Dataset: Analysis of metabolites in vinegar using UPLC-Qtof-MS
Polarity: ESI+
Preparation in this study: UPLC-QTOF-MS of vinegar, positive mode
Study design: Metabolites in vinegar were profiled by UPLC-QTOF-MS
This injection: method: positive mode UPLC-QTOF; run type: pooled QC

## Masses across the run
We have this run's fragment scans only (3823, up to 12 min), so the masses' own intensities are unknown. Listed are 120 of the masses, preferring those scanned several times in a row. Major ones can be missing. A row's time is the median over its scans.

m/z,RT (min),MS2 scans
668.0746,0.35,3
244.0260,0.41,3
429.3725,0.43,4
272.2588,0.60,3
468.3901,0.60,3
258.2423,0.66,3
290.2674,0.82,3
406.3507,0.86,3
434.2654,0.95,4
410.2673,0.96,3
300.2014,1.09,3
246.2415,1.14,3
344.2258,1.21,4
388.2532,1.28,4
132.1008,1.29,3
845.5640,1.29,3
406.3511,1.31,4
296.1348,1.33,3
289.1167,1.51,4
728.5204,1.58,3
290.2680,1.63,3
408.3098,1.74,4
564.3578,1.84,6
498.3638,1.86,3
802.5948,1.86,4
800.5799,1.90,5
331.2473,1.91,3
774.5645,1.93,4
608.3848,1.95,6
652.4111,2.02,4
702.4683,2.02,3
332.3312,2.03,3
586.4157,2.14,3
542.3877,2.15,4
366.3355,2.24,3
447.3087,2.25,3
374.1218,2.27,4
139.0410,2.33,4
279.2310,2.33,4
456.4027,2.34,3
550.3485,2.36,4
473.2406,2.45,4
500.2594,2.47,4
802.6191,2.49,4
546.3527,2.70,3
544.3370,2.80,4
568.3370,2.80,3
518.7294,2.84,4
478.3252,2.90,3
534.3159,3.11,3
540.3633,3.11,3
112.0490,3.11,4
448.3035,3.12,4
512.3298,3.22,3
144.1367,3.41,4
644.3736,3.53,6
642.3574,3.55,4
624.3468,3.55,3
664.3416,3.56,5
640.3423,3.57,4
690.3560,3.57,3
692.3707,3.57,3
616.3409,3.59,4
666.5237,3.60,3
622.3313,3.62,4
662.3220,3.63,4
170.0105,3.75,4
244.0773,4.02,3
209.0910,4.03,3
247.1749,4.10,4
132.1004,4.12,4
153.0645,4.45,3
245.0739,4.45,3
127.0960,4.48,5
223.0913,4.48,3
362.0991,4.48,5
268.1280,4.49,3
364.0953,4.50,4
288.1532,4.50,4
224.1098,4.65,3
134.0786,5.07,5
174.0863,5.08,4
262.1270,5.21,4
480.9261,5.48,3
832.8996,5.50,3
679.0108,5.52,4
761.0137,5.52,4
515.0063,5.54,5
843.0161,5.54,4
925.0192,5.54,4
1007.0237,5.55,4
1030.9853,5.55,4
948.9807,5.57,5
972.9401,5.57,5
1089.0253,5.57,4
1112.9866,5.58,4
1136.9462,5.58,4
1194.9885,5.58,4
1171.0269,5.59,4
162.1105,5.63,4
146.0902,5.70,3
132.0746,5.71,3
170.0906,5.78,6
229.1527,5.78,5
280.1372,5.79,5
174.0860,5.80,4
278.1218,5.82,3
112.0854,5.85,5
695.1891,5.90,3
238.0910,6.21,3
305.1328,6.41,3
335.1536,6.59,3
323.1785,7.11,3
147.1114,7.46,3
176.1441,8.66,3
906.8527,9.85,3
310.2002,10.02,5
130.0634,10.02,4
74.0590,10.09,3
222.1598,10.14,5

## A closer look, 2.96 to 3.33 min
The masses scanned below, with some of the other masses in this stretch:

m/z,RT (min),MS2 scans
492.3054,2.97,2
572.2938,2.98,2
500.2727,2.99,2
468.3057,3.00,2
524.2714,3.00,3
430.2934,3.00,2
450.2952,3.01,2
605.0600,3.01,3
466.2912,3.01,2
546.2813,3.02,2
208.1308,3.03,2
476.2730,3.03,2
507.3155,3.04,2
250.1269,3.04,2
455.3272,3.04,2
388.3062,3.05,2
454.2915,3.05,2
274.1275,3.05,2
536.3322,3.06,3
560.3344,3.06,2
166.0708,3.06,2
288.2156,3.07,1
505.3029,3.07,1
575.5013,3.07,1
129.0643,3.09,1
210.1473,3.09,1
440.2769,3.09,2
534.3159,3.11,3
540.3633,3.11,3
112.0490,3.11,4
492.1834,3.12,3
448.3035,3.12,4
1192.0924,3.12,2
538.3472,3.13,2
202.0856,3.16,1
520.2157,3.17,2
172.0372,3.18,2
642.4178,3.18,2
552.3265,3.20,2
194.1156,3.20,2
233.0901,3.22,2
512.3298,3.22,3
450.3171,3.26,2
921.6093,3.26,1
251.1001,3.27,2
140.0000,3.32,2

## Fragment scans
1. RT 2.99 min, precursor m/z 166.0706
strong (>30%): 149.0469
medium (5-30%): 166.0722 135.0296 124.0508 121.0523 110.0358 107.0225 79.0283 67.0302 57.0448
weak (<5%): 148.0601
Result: Fragments: 124.0508 C5H6N3O+, 110.0358 C4H4N3O+, 57.0448 C2H5N2+. Ion formula C6H8N5O+; adduct and structure open.

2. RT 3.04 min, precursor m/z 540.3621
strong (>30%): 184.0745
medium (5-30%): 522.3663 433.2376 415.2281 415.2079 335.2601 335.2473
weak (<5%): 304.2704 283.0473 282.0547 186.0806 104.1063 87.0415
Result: Tentatively CCCCCCCCCCCCCCCCCC(=O)OCC(COP(=O)([O-])OCC[N+](C)(C)C)OO or a related isomer (C26H54NO8P, [M+H]+). Likely class: Glycerophospholipids. A better scan would help confirm this.

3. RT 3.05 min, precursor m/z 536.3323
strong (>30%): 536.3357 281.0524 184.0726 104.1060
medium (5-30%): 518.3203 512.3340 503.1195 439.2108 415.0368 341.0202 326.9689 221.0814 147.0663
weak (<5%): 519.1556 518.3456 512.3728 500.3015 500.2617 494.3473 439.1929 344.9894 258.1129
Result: Precursor loses H2O to 518.3203. Peaks explained: 518.3203 C26H49NO7P+, 104.1060 C5H14NO+. Tentative composition C26H51NO8P+.

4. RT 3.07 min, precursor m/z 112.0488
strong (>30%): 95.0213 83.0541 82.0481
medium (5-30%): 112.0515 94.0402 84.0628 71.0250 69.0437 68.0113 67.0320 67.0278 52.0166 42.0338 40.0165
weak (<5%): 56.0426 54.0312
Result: Precursor loses NH3 to 95.0213, HNCO to 69.0437, CH3NO to 67.0278. Fragments: 94.0402 C4H4N3+, 69.0437 C3H5N2+, 67.0278 C3H3N2+. Tentatively Cytosine, N=c1ccnc(O)[nH]1 (C4H5N3O, [M+H]+).

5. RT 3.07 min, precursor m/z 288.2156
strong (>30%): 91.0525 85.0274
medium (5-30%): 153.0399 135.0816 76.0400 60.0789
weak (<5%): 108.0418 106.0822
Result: Assigned product ions: 91.0525 C7H7+, 85.0274 C4H5O2+, 76.0400 C2H6NO2+, 60.0789 C3H10N+. Tentative composition C15H30NO4+. Likely class: Fatty Acyls.

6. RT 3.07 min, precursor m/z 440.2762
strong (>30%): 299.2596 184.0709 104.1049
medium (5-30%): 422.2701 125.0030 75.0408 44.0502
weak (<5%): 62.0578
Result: Assigned product ions: 299.2596 C18H35O3+, 184.0709 C5H15NO4P+, 104.1049 C5H14NO+, 44.0502 C2H6N+. Ion formula C20H43NO7P+; adduct and structure open. Likely class: Glycerophospholipids.

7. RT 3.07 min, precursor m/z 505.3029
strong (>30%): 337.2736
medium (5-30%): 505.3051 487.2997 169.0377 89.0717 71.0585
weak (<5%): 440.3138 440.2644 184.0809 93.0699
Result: Small ions: 89.0717 C3H9N2O+, 71.0585 C3H7N2+. No formula scored well. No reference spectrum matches.

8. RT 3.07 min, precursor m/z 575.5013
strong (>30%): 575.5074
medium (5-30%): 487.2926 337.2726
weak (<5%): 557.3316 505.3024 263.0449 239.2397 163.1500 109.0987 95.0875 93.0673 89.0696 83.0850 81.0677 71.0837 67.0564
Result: Small ions: 89.0696 C3H9N2O+, 71.0837 C5H11+. No formula scored well. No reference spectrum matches.

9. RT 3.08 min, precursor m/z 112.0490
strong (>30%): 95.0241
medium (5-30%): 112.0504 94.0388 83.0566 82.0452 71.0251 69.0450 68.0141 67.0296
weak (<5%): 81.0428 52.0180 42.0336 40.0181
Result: The precursor loses H3N (ammonia) to 95.0241, H2O (water) to 94.0388. [M+H]+ of Cytosine (C4H5N3O); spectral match. Nc1ccnc(=O)[nH]1. Class: Diazines.

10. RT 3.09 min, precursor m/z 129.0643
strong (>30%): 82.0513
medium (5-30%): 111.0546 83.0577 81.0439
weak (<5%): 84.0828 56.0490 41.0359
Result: Fragment formulas: 111.0546 C5H7N2O+, 81.0439 C4H5N2+. Likely formula C5H8N2O2 ([M+H]+, ion C5H9N2O2+).
Possible structures for C5H8N2O2 [M+H]+ (probability): 36% 2-(1H-imidazol-5-yl)ethane-1,1-diol, OC(O)Cc1cnc[nH]1; 12% 2-(1H-imidazol-2-yl)ethane-1,1-diol, OC(O)Cc1ncc[nH]1; 6% 1-(1H-imidazol-2-yl)ethane-1,2-diol, OCC(O)c1ncc[nH]1; 46% not listed

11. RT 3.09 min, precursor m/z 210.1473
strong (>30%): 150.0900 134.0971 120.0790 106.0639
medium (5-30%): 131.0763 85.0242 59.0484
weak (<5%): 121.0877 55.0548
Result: Assigned ions: 150.0900 C9H12NO+, 134.0971 C9H12N+, 120.0790 C8H10N+. Likely formula C12H19NO2 ([M+H]+, ion C12H20NO2+).
Possible structures for C12H19NO2 [M+H]+ (probability): 8% 1-[N-(2-hydroxypropyl)anilino]propan-2-ol, CC(O)CN(CC(C)O)c1ccccc1; 7% Cc1cccc(N(CCO)CCCO)c1 (in silico); 3% Cc1ccc(N(CCO)CCCO)cc1 (in silico); 82% not listed

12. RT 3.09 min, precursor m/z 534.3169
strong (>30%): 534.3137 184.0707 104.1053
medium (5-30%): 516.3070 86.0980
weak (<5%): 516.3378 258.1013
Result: Precursor loses H2O to 516.3070. Fragment formulas: 516.3070 C26H47NO7P+, 184.0707 C5H15NO4P+, 104.1053 C5H14NO+. Likely the lipid PC 18:2 (C26H48NO8P, [M+H]+).

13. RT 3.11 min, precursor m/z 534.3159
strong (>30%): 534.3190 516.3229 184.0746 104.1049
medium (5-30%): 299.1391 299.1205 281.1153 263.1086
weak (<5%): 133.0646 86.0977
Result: Ion formula C24H50NNaO8P+; adduct and structure open. Likely class: Glycerophospholipids. This ion alone may not settle the call.

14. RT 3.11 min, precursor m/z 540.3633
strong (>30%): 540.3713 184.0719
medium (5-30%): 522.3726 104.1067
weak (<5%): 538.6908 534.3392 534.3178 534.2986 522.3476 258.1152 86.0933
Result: Small ions: 104.1067 C5H14NO+. Commonly read as 104.1067 (choline), though other structures fit. Formula candidates: C26H55NO8P+, score 0.30. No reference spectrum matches.

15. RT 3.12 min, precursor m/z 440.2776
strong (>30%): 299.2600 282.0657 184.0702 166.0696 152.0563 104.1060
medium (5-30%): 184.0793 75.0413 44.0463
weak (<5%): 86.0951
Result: Precursor loses C2H8NO4P to 299.2600. Ion formula C20H43NO7P+; adduct and structure open. A better scan would help confirm this.

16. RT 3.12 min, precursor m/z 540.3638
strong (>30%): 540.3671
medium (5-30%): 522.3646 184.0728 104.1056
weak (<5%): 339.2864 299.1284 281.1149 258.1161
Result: Ion formula C26H55NO8P+; adduct and structure open. Likely class: Glycerophospholipids.
Possible structures (probability): 11% CCCCCCCCCCCCCCCCCC(=O)OCC(COP(=O)([O-])OCC[N+](C)(C)C)OO as [M+H]+; 4% CCCCCCCCCCCCCCCCCC(=O)C(OP(=O)([O-])OCC[N+](C)(C)C)C(CO)OO as [M+H]+; 3% CCCCCCCCCCCCC(OP(=O)([O-])OCC[N+](C)(C)C)C(CO)OCCCCC(=O)OC as [M+H]+; 3% CCCCCCCCCCCCCCCCCC(=O)OCC(COP(=O)(O)OCC[N+](C)(C)C)OO as [M]+; 79% not listed

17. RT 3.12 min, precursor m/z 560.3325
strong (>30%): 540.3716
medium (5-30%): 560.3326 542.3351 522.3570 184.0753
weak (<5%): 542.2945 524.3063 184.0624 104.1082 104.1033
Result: Ion formula C26H52NNaO8P+; adduct and structure open. This ion alone may not settle the call. Some main peaks are unassigned, so the spectrum may be mixed.

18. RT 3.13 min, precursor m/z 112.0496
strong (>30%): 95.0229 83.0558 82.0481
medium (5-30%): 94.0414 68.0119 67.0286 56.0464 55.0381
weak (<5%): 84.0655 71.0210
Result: Precursor loses NH3 to 95.0229, CH3NO to 67.0286. Ion formula C4H6N3O+; adduct and structure open. A better scan would help confirm this.

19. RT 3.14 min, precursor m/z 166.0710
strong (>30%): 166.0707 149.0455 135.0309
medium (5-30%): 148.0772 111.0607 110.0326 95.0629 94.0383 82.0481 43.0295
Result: Precursor loses NH3 to 149.0455. Peaks explained: 149.0455 C6H5N4O+, 135.0309 C5H3N4O+, 110.0326 C4H4N3O+. Tentatively 1-Methylguanine, Cn1c(N)nc2nc[nH]c2c1=O or a related isomer (C6H7N5O, [M+H]+). Likely class: Imidazopyrimidines.
Possible structures for C6H7N5O [M+H]+ (probability): 27% 1-Methylguanine, Cn1c(N)nc2nc[nH]c2c1=O; 12% O6-MeG, COc1nc(N)nc2nc[nH]c12; 12% Cn1c(=O)[nH]c2[nH]cnc2c1=N; 49% not listed

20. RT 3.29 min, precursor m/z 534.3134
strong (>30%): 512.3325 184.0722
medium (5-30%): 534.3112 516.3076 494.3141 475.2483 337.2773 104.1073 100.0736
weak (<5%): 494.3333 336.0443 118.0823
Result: Precursor loses H2O to 516.3076. Ion formula C26H49NO8P+; adduct and structure open. A better scan would help confirm this. Some main peaks are unassigned, so the spectrum may be mixed.

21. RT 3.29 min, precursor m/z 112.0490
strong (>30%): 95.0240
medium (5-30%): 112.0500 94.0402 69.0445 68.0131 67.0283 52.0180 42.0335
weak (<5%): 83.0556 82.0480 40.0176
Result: Fragments: 95.0240 C4H3N2O+, 94.0402 C4H4N3+, 67.0283 C3H3N2+. [M+H]+ of Cytosine (C4H5N3O); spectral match. Nc1ccnc(=O)[nH]1. Class: Diazines.

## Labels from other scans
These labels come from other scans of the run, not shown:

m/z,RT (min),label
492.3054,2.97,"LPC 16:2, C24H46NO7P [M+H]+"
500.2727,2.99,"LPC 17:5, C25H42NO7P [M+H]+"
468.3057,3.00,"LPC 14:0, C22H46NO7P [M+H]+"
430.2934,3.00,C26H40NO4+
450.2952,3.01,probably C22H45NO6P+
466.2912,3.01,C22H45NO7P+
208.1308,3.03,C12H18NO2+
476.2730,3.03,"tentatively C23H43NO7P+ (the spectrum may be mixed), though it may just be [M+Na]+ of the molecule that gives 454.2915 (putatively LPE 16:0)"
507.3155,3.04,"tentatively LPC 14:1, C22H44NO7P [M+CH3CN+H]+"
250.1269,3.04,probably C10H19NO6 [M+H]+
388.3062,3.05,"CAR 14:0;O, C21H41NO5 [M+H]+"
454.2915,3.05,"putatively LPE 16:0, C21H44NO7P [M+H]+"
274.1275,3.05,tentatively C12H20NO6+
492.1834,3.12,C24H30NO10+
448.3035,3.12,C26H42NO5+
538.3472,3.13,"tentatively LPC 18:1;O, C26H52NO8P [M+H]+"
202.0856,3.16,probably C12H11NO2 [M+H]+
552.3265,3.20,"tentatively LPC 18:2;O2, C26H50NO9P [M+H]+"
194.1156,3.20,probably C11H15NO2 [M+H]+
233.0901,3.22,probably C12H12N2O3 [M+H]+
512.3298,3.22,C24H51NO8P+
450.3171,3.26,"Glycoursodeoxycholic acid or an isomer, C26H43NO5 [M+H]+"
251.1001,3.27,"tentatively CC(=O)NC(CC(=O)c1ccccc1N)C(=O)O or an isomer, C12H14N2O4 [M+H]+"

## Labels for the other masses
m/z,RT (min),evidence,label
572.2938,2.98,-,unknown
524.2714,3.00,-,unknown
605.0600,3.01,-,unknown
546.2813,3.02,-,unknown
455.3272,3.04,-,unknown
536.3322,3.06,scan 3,tentatively C26H51NO8P+
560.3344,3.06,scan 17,probably C26H52NNaO8P+ (the spectrum may be mixed)
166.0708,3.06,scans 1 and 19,"tentatively 1-Methylguanine or an isomer, C6H7N5O [M+H]+"
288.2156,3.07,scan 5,tentatively C15H30NO4+
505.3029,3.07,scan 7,unknown
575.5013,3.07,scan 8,unknown
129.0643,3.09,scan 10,probably C5H8N2O2 [M+H]+
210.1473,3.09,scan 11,probably C12H19NO2 [M+H]+
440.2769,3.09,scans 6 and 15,C20H43NO7P+
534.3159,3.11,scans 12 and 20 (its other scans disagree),"likely PC 18:2, C26H48NO8P [M+H]+"
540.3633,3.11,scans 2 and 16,"tentatively CCCCCCCCCCCCCCCCCC(=O)OCC(COP(=O)([O-])OCC[N+](C)(C)C)OO or an isomer, C26H54NO8P [M+H]+"
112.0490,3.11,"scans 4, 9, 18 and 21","putatively Cytosine, C4H5N3O [M+H]+"
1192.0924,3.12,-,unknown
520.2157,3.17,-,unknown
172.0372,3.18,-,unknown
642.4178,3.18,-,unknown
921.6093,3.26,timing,probably [2M+Na]+ of the molecule that gives 450.3171 (Glycoursodeoxycholic acid or an isomer)
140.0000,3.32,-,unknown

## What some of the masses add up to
- At 3.26 min, 2 masses probably come from one molecule, Glycoursodeoxycholic acid or an isomer (C26H43NO5): 450.3171 [M+H]+ and 921.6093 [2M+Na]+.